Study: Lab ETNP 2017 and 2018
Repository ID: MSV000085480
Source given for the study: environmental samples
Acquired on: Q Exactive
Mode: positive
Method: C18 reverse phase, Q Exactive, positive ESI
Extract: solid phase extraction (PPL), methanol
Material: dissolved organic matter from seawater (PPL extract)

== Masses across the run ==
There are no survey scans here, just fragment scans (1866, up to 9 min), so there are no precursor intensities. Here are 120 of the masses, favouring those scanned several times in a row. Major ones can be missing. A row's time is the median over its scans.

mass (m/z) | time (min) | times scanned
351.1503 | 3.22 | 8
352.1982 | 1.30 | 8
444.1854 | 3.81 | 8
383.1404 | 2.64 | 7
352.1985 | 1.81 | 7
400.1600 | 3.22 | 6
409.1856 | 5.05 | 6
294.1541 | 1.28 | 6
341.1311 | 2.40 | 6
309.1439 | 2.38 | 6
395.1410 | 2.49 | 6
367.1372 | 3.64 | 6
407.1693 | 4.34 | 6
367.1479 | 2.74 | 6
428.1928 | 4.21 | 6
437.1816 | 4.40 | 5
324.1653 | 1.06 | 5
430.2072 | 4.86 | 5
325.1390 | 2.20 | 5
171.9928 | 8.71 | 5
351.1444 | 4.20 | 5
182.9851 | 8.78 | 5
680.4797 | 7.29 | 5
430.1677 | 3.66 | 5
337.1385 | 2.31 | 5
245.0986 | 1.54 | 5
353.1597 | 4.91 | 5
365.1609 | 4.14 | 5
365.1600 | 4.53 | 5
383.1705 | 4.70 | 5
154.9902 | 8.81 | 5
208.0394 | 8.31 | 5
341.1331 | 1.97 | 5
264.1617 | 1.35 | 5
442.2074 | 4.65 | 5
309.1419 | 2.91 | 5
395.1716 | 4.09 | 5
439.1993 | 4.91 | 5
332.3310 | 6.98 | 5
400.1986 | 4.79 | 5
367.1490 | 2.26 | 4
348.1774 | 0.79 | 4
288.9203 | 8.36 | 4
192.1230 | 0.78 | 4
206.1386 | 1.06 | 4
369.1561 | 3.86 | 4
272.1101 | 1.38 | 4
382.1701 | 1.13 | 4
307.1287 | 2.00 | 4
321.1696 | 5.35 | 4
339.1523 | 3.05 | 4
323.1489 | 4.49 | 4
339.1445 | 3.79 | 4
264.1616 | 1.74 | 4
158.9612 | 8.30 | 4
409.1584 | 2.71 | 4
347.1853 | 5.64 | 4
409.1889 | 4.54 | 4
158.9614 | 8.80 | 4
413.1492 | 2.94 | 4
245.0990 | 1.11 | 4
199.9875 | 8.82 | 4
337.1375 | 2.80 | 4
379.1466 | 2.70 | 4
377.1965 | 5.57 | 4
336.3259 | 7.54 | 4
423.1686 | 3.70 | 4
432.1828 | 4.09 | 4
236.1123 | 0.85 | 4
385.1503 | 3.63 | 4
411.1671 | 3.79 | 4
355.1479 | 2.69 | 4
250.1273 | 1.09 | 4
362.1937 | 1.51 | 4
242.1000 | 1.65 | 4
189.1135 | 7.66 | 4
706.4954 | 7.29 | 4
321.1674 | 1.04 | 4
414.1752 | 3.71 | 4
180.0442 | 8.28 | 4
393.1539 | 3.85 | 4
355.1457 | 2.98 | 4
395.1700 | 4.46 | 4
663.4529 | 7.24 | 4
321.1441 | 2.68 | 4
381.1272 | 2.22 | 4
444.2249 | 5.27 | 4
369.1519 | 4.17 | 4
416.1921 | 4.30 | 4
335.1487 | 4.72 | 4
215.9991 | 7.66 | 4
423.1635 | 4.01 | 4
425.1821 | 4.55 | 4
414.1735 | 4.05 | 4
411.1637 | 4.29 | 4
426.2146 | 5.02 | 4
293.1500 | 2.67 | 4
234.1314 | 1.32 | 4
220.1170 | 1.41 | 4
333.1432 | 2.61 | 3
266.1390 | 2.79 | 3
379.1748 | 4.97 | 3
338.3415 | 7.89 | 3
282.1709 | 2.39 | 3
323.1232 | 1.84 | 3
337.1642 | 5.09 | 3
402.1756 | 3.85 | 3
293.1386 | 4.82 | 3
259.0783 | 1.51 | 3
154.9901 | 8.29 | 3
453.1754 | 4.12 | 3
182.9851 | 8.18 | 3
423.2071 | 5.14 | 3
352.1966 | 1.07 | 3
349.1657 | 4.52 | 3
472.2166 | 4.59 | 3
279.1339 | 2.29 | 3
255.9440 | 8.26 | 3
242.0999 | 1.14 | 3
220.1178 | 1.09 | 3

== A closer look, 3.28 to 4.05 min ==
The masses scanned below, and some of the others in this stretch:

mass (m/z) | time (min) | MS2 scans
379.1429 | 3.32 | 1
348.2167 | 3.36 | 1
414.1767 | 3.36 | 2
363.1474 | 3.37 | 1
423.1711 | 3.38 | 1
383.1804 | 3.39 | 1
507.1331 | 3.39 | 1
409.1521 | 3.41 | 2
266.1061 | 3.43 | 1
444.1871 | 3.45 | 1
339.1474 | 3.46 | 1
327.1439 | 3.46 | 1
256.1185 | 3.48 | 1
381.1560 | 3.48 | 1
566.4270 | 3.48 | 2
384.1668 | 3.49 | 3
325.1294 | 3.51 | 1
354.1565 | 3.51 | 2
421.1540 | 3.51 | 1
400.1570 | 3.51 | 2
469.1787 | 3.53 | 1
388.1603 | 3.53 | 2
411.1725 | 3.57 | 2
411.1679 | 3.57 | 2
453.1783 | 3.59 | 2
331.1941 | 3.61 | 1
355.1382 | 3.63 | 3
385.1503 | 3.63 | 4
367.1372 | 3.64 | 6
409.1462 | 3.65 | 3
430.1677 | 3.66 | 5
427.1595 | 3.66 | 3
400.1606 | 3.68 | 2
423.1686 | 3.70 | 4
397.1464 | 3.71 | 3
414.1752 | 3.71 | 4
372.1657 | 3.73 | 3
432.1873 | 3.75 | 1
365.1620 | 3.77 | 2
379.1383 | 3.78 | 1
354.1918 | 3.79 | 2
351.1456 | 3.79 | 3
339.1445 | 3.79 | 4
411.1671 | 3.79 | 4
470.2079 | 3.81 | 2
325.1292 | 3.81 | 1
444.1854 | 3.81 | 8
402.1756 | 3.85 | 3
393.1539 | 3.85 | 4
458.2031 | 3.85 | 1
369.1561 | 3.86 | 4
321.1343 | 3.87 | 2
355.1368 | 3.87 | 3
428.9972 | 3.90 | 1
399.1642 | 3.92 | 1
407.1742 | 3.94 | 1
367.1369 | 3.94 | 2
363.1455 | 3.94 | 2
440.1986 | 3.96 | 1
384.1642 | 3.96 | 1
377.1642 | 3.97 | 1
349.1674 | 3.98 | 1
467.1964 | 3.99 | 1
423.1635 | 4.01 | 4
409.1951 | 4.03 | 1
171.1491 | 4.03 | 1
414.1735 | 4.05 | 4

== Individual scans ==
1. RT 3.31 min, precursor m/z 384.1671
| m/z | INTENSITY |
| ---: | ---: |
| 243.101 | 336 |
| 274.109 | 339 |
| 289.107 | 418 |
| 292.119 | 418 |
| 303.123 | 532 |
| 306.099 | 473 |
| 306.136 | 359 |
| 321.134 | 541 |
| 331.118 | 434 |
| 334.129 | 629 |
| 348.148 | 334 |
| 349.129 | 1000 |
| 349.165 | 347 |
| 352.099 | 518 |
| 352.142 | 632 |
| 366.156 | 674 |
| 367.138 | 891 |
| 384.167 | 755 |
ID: Ion formula probably C18H26NO8+. (p = 0.73).
Peaks: 243.101 C15H15O3+; 289.107 C16H17O5+; 292.119 C15H18NO5+; 303.123 C17H19O5+; 306.099 C15H16NO6+; 321.134 C17H21O6+; 331.118 C18H19O6+; 334.129 C17H20NO6+; 349.129 C18H21O7+; 366.156 C18H24NO7+; 367.138 C18H23O8+; 384.167 C18H26NO8+ precursor

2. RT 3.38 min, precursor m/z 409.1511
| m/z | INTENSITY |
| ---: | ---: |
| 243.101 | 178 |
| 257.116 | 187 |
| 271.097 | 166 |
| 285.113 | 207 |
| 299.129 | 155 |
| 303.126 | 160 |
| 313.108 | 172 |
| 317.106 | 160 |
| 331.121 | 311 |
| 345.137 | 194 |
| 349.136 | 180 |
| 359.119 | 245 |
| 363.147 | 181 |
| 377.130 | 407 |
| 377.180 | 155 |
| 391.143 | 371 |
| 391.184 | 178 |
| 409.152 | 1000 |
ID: Ion C20H25O9+, likely [M+H]+ of C20H24O9; structure open. A better scan would help confirm this. (p = 0.87).
Peaks: 243.101 C15H15O3+; 271.097 C16H15O4+; 285.113 C17H17O4+; 299.129 C18H19O4+; 313.108 C18H17O5+; 409.152 C20H25O9+ precursor

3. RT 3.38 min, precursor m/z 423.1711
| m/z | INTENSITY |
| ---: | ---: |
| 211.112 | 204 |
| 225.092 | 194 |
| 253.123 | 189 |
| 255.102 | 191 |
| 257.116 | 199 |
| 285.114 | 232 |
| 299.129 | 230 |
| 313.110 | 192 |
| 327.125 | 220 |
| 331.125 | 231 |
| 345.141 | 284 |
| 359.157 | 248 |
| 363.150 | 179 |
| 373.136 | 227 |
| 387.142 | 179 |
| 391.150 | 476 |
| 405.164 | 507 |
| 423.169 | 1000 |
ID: Likely metal adduct ion. A better scan would help confirm this. (p = 0.80)

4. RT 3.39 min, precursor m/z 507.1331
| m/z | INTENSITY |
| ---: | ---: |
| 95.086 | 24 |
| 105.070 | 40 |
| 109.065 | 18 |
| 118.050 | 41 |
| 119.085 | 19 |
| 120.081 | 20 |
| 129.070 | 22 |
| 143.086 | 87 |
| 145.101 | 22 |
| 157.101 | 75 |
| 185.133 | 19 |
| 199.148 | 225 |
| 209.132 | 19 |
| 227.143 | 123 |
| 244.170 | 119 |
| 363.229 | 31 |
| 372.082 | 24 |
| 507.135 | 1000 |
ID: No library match. No formula scored well. Small ions: 157.101 C12H13+, 145.101 C11H13+, 143.086 C11H11+, 129.070 C10H9+, 120.081 C8H10N+, 119.085 C9H11+, 118.050 C4H8NO3+, 105.070 C8H9+, 95.086 C7H11+.

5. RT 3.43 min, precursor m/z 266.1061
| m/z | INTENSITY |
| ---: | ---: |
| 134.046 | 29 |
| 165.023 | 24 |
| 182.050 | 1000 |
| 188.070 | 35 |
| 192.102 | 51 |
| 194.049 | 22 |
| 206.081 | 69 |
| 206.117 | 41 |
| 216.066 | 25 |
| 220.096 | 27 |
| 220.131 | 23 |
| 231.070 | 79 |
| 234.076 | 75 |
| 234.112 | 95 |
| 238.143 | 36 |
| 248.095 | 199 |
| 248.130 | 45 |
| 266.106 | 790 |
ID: Tentatively CSc1nc(NCC=C(C)CO)c2[nH]cnc2n1 (C11H15N5OS, [M+H]+). (p = 0.51).
Peaks: 182.050 C6H8N5S+; 231.070 C11H11N4S+; 248.095 C11H14N5S+; 266.106 C11H16N5OS+ precursor
Possible structures for C11H15N5OS [M+H]+ (probability): CSc1nc(NCC=C(C)CO)c2[nH]cnc2n1, p=0.51; not listed, p=0.49

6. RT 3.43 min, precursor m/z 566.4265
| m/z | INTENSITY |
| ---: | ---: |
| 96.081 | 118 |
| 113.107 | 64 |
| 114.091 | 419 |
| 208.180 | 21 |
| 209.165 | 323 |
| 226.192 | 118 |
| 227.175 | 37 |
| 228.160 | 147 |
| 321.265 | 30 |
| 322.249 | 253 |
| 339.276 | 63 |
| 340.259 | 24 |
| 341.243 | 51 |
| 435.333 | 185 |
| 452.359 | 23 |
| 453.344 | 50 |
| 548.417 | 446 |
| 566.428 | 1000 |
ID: Tentatively O=C1CCCCCNC(=O)CCCCCNC(=O)CCCCCNC(=O)CCCCCNC(=O)CCCCCN1 (C30H55N5O5, [M+H]+). (p = 0.58).
Peaks: 96.081 C6H10N+; 113.107 C6H13N2+; 114.091 C6H12NO+; 208.180 C12H22N3+; 209.165 C12H21N2O+; 226.192 C12H24N3O+; 227.175 C12H23N2O2+; 228.160 C12H22NO3+; 321.265 C18H33N4O+; 322.249 C18H32N3O2+; 339.276 C18H35N4O2+; 340.259 C18H34N3O3+; 341.243 C18H33N2O4+; 435.333 C24H43N4O3+; 452.359 C24H46N5O3+; 453.344 C24H45N4O4+; 548.417 C30H54N5O4+; 566.428 C30H56N5O5+ precursor
Possible structures for C30H55N5O5 [M+H]+ (probability): O=C1CCCCCNC(=O)CCCCCNC(=O)CCCCCNC(=O)CCCCCNC(=O)CCCCCN1, p=0.58; not listed, p=0.42

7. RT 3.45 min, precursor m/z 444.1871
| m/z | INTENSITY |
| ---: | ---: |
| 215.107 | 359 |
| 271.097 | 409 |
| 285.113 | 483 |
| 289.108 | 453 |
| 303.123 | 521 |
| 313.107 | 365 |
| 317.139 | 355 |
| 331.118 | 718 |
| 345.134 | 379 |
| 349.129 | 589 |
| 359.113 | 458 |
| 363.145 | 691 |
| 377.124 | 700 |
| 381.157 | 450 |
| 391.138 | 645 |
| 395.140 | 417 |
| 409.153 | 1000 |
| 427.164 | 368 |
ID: Ion C20H30NO10+, likely [M+NH4]+ of C20H26O10; structure open. (p = 0.95).
Peaks: 215.107 C14H15O2+; 285.113 C17H17O4+; 303.123 C17H19O5+; 313.107 C18H17O5+; 317.139 C18H21O5+; 331.118 C18H19O6+; 345.134 C19H21O6+; 349.129 C18H21O7+; 359.113 C19H19O7+; 363.145 C19H23O7+; 377.124 C19H21O8+; 391.138 C20H23O8+

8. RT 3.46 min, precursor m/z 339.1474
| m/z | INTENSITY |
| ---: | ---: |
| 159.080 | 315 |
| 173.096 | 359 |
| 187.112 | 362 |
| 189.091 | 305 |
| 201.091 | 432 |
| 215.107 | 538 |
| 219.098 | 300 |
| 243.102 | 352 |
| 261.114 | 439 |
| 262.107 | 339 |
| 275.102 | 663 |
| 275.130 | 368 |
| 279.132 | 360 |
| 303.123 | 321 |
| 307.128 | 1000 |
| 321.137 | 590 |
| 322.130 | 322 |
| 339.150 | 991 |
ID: Probably not a sample metabolite as such: calcium adduct ion, CaC14H25N3O4+. (p = 0.51)

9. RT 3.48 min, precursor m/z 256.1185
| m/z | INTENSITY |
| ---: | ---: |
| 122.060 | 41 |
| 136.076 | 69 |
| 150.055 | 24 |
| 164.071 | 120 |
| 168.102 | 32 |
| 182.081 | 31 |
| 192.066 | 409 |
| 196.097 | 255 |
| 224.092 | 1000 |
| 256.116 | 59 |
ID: Probably not a sample metabolite as such: calcium adduct ion, CaC9H23NO3Na+. (p = 0.58)

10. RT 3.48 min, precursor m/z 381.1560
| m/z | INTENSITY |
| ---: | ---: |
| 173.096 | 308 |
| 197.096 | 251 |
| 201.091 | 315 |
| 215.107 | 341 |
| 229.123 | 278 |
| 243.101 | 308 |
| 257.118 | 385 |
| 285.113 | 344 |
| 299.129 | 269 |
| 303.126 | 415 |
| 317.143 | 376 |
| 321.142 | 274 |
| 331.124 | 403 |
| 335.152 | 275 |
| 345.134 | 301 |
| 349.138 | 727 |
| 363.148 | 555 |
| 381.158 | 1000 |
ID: Ion C19H25O8+, likely [M+H]+ of C19H24O8; structure open. A better scan would help confirm this. (p = 0.71).
Peaks: 173.096 C12H13O+; 197.096 C14H13O+; 201.091 C13H13O2+; 215.107 C14H15O2+; 229.123 C15H17O2+; 243.101 C15H15O3+; 257.118 C16H17O3+; 285.113 C17H17O4+; 299.129 C18H19O4+; 345.134 C19H21O6+; 381.158 C19H25O8+ precursor

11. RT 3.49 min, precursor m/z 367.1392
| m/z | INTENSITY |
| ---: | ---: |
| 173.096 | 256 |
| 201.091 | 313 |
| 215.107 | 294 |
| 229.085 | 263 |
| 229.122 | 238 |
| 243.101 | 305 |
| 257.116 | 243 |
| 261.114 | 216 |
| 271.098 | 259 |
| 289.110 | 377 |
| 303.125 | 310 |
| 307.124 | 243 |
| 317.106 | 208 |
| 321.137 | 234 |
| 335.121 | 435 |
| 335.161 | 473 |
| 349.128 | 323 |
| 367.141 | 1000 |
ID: Ion formula probably C18H23O8+. (p = 0.81).
Peaks: 173.096 C12H13O+; 201.091 C13H13O2+; 215.107 C14H15O2+; 229.085 C14H13O3+; 229.122 C15H17O2+; 243.101 C15H15O3+; 257.116 C16H17O3+; 349.128 C18H21O7+; 367.141 C18H23O8+ precursor

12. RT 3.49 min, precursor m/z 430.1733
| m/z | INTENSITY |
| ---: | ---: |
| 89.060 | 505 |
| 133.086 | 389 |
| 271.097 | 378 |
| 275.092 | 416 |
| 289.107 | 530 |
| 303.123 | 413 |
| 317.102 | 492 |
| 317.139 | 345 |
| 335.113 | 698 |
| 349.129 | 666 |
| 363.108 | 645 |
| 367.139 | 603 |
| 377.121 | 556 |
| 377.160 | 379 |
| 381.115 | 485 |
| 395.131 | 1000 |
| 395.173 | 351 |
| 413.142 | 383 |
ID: Ion C19H28NO10+, likely [M+NH4]+ of C19H24O10; structure open. (p = 0.96).
Peaks: 89.060 C4H9O2+; 133.086 C6H13O3+; 271.097 C16H15O4+; 289.107 C16H17O5+; 303.123 C17H19O5+; 317.102 C17H17O6+; 317.139 C18H21O5+; 335.113 C17H19O7+; 349.129 C18H21O7+; 363.108 C18H19O8+; 367.139 C18H23O8+

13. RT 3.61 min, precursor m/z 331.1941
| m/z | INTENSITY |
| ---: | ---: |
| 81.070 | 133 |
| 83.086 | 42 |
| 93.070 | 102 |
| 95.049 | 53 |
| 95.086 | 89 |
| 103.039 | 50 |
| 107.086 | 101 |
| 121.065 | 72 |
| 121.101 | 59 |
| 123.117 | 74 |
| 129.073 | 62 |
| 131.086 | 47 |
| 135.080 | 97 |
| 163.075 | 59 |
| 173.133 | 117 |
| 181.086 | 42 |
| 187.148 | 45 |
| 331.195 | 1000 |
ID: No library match. Candidate ion formulas, none certain: C17H31O4S+, score 0.26. Small ions: 173.133 C13H17+, 131.086 C10H11+, 123.117 C9H15+, 121.101 C9H13+, 121.065 C8H9O+, 107.086 C8H11+, 103.039 C4H7O3+, 95.086 C7H11+, 95.049 C6H7O+, 93.070 C7H9+, 83.086 C6H11+, 81.070 C6H9+.

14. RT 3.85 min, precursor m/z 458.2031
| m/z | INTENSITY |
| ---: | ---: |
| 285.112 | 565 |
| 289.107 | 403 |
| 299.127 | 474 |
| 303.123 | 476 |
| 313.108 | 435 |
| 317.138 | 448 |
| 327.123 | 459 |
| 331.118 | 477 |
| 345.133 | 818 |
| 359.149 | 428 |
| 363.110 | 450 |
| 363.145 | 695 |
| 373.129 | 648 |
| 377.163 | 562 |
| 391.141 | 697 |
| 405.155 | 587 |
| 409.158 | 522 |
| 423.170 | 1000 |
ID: Ion formula C21H32NO10+; adduct and structure open. (p = 1.00).
Peaks: 299.127 C18H19O4+; 313.108 C18H17O5+; 317.138 C18H21O5+; 327.123 C19H19O5+; 331.118 C18H19O6+; 345.133 C19H21O6+; 359.149 C20H23O6+; 363.145 C19H23O7+; 373.129 C20H21O7+; 405.155 C21H25O8+

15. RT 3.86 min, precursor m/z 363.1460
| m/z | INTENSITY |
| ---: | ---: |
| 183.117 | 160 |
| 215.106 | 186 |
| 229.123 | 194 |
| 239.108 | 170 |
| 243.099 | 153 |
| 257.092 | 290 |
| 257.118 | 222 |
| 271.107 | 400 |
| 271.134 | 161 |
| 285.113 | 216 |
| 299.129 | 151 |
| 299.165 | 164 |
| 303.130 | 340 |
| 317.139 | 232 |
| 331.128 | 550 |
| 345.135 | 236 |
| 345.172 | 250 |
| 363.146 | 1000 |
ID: Ion C19H23O7+, likely [M+H]+ of C19H22O7; structure open. (p = 0.93).
Peaks: 183.117 C14H15+; 215.106 C14H15O2+; 229.123 C15H17O2+; 257.118 C16H17O3+; 271.134 C17H19O3+; 285.113 C17H17O4+; 299.129 C18H19O4+; 317.139 C18H21O5+; 345.135 C19H21O6+; 363.146 C19H23O7+ precursor

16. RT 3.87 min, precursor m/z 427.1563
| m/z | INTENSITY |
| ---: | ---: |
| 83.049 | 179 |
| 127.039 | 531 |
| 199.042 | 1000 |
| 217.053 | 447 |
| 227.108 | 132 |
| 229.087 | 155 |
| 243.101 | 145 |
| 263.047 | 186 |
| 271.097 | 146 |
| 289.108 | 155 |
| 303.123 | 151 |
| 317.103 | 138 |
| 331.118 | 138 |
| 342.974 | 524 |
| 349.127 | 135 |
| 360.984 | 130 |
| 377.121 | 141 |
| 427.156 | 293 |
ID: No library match. No formula scored well. Small ions: 127.039 C6H7O3+, 83.049 C5H7O+.

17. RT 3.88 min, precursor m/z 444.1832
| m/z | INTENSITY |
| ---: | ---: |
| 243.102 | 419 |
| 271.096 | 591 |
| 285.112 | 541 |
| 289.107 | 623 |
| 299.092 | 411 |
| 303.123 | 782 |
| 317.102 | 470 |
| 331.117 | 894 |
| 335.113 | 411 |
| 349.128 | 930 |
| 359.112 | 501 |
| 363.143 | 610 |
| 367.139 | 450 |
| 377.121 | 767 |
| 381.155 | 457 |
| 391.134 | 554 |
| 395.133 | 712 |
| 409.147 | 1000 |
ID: Ion C20H30NO10+, likely [M+NH4]+ of C20H26O10; structure open. (p = 0.95).
Peaks: 243.102 C15H15O3+; 285.112 C17H17O4+; 299.092 C17H15O5+; 303.123 C17H19O5+; 317.102 C17H17O6+; 331.117 C18H19O6+; 335.113 C17H19O7+; 349.128 C18H21O7+; 359.112 C19H19O7+; 363.143 C19H23O7+; 367.139 C18H23O8+; 377.121 C19H21O8+; 381.155 C19H25O8+; 395.133 C19H23O9+

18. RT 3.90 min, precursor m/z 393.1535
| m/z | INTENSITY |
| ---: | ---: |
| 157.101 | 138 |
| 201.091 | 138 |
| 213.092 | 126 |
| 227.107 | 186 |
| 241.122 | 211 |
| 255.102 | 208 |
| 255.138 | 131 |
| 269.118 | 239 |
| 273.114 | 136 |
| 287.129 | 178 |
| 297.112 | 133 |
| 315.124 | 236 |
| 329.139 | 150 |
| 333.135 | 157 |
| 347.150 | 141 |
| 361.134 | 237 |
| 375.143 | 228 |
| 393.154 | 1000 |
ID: Ion C20H25O8+, likely [M+H]+ of C20H24O8; structure open. (p = 0.89).
Peaks: 157.101 C12H13+; 201.091 C13H13O2+; 213.092 C14H13O2+; 227.107 C15H15O2+; 241.122 C16H17O2+; 255.102 C16H15O3+; 255.138 C17H19O2+; 269.118 C17H17O3+; 287.129 C17H19O4+; 297.112 C18H17O4+; 315.124 C18H19O5+; 329.139 C19H21O5+; 347.150 C19H23O6+; 375.143 C20H23O7+; 393.154 C20H25O8+ precursor

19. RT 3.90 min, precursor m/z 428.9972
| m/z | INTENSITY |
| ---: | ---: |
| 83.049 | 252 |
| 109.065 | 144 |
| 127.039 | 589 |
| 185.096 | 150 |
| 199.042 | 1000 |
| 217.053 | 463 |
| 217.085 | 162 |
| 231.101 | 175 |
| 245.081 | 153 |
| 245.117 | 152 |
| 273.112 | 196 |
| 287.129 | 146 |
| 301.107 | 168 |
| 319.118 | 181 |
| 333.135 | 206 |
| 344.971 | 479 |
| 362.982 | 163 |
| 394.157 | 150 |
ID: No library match. No formula scored well. Small ions: 127.039 C6H7O3+, 109.065 C7H9O+, 83.049 C5H7O+.

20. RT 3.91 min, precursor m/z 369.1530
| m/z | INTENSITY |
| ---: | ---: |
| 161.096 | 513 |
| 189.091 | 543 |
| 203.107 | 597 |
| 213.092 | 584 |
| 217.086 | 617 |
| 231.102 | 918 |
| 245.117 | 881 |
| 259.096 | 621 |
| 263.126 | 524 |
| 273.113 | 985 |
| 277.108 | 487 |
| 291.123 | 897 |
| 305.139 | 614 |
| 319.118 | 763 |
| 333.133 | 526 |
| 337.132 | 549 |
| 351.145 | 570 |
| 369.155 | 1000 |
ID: Ion C18H25O8+, likely [M+H]+ of C18H24O8; structure open. (p = 0.89).
Peaks: 161.096 C11H13O+; 189.091 C12H13O2+; 203.107 C13H15O2+; 217.086 C13H13O3+; 231.102 C14H15O3+; 245.117 C15H17O3+; 259.096 C15H15O4+; 273.113 C16H17O4+; 277.108 C15H17O5+; 291.123 C16H19O5+; 305.139 C17H21O5+; 319.118 C17H19O6+; 333.133 C18H21O6+; 351.145 C18H23O7+; 369.155 C18H25O8+ precursor

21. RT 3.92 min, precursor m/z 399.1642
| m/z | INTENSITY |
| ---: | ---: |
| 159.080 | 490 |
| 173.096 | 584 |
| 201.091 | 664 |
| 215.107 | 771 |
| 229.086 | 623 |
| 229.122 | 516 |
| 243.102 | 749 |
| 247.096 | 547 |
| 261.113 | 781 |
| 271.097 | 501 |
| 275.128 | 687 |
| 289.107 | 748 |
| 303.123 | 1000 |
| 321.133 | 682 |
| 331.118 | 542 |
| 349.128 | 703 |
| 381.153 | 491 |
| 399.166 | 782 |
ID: Ion formula C19H27O9+; adduct and structure open. (p = 0.98).
Peaks: 159.080 C11H11O+; 173.096 C12H13O+; 201.091 C13H13O2+; 215.107 C14H15O2+; 229.122 C15H17O2+; 247.096 C14H15O4+; 261.113 C15H17O4+; 271.097 C16H15O4+; 275.128 C16H19O4+; 289.107 C16H17O5+; 303.123 C17H19O5+; 321.133 C17H21O6+; 331.118 C18H19O6+; 349.128 C18H21O7+; 381.153 C19H25O8+; 399.166 C19H27O9+ precursor

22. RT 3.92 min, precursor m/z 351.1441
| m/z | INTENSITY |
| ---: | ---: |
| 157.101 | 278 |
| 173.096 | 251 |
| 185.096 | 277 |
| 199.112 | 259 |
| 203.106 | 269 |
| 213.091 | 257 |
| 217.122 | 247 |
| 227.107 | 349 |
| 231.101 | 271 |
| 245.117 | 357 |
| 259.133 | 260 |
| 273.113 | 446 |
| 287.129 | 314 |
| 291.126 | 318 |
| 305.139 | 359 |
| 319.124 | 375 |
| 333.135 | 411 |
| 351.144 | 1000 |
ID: Elutes with scan 20, and together they fit one molecule, C18H24O8, as [M+H]+ there and [M+H-H2O]+ here. The ion is then C18H23O7+.
Peaks: 157.101 C12H13+; 173.096 C12H13O+; 185.096 C13H13O+; 199.112 C14H15O+; 203.106 C13H15O2+; 213.091 C14H13O2+; 217.122 C14H17O2+; 227.107 C15H15O2+; 231.101 C14H15O3+; 245.117 C15H17O3+; 259.133 C16H19O3+; 273.113 C16H17O4+; 287.129 C17H19O4+; 305.139 C17H21O5+; 333.135 C18H21O6+; 351.144 C18H23O7+ precursor

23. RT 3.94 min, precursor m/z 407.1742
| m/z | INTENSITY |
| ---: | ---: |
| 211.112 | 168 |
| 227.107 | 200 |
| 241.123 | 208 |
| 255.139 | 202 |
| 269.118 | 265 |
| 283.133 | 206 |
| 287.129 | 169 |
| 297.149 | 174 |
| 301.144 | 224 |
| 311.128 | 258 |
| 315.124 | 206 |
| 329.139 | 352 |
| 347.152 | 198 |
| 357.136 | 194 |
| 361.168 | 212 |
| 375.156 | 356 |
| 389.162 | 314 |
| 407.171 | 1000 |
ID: Probably not a sample metabolite as such: calcium adduct ion, CaC17H34NO5Cl+. (p = 0.67)

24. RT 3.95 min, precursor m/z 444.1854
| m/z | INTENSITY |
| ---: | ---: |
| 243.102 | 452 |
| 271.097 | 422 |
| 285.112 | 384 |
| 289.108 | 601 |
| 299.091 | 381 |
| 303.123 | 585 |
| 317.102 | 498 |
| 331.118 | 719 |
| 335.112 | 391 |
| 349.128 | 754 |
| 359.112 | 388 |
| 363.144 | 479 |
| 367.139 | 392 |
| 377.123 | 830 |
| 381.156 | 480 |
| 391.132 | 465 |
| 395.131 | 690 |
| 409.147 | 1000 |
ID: Ion formula C20H30NO10+; adduct and structure open. (p = 1.00).
Peaks: 243.102 C15H15O3+; 285.112 C17H17O4+; 299.091 C17H15O5+; 303.123 C17H19O5+; 317.102 C17H17O6+; 331.118 C18H19O6+; 335.112 C17H19O7+; 349.128 C18H21O7+; 359.112 C19H19O7+; 363.144 C19H23O7+; 367.139 C18H23O8+; 377.123 C19H21O8+; 381.156 C19H25O8+

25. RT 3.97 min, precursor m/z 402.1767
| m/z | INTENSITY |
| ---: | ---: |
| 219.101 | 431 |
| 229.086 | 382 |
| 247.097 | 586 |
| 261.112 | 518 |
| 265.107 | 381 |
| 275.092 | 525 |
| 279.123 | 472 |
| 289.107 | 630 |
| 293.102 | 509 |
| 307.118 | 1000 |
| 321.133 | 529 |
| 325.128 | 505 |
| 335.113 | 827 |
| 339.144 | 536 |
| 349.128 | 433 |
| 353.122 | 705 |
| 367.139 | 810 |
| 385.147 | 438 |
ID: Likely metal adduct ion. (p = 0.70)

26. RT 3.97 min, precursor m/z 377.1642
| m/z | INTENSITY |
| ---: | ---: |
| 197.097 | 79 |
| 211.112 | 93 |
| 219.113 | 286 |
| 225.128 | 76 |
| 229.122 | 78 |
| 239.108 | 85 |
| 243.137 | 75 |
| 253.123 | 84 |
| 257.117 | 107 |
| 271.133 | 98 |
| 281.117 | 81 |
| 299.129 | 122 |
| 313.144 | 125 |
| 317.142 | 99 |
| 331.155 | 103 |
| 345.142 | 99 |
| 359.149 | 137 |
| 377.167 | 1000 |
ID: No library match. No formula scored well. Losses from the precursor: C2H4O2 to 317.142.

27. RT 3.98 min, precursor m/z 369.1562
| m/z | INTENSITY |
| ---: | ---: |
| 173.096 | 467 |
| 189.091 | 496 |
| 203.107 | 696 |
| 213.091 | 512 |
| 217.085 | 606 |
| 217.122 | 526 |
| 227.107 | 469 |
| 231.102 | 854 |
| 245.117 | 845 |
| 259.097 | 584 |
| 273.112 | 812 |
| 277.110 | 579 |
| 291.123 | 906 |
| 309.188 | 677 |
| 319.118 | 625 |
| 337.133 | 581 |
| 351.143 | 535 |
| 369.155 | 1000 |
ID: Ion C18H25O8+, likely [M+H]+ of C18H24O8; structure open. (p = 0.89).
Peaks: 173.096 C12H13O+; 189.091 C12H13O2+; 203.107 C13H15O2+; 217.085 C13H13O3+; 217.122 C14H17O2+; 227.107 C15H15O2+; 231.102 C14H15O3+; 245.117 C15H17O3+; 259.097 C15H15O4+; 273.112 C16H17O4+; 291.123 C16H19O5+; 319.118 C17H19O6+; 351.143 C18H23O7+; 369.155 C18H25O8+ precursor

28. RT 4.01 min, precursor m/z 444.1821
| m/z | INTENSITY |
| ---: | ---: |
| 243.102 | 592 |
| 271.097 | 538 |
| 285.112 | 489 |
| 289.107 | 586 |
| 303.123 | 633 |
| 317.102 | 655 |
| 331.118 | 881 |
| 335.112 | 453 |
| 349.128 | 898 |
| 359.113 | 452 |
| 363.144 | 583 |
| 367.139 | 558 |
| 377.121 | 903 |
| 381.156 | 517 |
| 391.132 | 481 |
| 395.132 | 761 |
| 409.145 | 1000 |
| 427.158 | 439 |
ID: Likely metal adduct ion. (p = 0.62)

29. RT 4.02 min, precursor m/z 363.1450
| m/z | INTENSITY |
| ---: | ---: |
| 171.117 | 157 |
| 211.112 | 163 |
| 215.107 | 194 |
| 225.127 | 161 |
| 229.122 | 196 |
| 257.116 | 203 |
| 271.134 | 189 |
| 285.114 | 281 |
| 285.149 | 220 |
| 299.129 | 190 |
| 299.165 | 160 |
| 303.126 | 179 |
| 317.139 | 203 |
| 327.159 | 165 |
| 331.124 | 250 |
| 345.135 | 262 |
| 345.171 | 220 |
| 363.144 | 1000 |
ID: Ion C19H23O7+, likely [M+H]+ of C19H22O7; structure open. (p = 0.82).
Peaks: 171.117 C13H15+; 211.112 C15H15O+; 215.107 C14H15O2+; 225.127 C16H17O+; 229.122 C15H17O2+; 257.116 C16H17O3+; 271.134 C17H19O3+; 285.149 C18H21O3+; 299.129 C18H19O4+; 317.139 C18H21O5+; 345.135 C19H21O6+; 363.144 C19H23O7+ precursor

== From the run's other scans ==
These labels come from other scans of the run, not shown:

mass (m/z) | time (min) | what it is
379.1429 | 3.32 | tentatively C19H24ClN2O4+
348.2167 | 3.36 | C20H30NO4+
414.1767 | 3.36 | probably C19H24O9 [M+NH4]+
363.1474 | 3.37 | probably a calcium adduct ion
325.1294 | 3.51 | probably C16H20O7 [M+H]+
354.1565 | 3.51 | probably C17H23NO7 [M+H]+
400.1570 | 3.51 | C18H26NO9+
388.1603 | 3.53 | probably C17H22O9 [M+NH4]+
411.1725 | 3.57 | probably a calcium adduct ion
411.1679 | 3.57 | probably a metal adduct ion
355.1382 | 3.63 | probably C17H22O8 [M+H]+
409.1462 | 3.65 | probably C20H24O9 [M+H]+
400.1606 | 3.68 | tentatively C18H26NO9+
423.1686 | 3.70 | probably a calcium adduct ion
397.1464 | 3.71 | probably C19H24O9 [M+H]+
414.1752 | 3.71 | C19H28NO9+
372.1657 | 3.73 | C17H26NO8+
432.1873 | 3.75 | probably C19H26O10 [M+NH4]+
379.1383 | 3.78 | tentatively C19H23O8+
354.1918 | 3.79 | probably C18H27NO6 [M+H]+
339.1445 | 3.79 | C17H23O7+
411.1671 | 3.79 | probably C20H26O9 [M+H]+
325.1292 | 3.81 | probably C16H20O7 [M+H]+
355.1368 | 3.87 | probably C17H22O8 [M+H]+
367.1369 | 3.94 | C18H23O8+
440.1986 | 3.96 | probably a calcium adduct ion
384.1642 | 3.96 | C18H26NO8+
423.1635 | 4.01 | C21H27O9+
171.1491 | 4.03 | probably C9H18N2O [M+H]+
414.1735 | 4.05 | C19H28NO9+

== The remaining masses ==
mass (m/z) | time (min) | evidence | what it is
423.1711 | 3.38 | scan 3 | probably a metal adduct ion
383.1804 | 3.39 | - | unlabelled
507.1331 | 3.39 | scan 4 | unlabelled
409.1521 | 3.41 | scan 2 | probably C20H24O9 [M+H]+
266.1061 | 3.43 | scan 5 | tentatively CSc1nc(NCC=C(C)CO)c2[nH]cnc2n1, C11H15N5OS [M+H]+
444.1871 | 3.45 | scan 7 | probably C20H26O10 [M+NH4]+
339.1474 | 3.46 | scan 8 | probably a calcium adduct ion
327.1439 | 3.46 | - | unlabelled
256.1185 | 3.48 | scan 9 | probably a calcium adduct ion
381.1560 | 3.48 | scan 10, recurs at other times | probably C19H24O8 [M+H]+ (perhaps background, or a peak's tail)
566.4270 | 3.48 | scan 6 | tentatively O=C1CCCCCNC(=O)CCCCCNC(=O)CCCCCNC(=O)CCCCCNC(=O)CCCCCN1, C30H55N5O5 [M+H]+, usually a lab contaminant
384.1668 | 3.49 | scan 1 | tentatively C18H26NO8+
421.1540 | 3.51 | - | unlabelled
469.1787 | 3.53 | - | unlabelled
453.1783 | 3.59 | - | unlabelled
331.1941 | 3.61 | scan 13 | unlabelled
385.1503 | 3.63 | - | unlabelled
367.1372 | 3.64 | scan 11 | tentatively C18H23O8+
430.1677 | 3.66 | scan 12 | probably C19H24O10 [M+NH4]+
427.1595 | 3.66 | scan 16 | unlabelled
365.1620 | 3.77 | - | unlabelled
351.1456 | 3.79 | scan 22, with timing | probably [M+H-H2O]+ of the molecule that gives 369.1561 (C18H24O8)
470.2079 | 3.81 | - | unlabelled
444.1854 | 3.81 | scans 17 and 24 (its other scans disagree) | probably C20H26O10 [M+NH4]+
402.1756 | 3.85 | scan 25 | probably a metal adduct ion
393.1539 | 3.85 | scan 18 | probably C20H24O8 [M+H]+
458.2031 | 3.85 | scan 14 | C21H32NO10+
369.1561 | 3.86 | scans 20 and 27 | probably C18H24O8 [M+H]+
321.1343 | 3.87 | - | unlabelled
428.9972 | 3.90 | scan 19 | unlabelled
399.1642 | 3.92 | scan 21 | C19H27O9+
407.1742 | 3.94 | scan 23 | probably a calcium adduct ion
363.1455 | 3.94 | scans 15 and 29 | probably C19H22O7 [M+H]+
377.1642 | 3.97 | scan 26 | unlabelled
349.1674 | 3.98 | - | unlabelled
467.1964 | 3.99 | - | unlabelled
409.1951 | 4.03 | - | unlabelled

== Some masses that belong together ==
- At 3.86 min, 2 masses probably come from one molecule, C18H24O8: 369.1561 [M+H]+ and 351.1456 [M+H-H2O]+.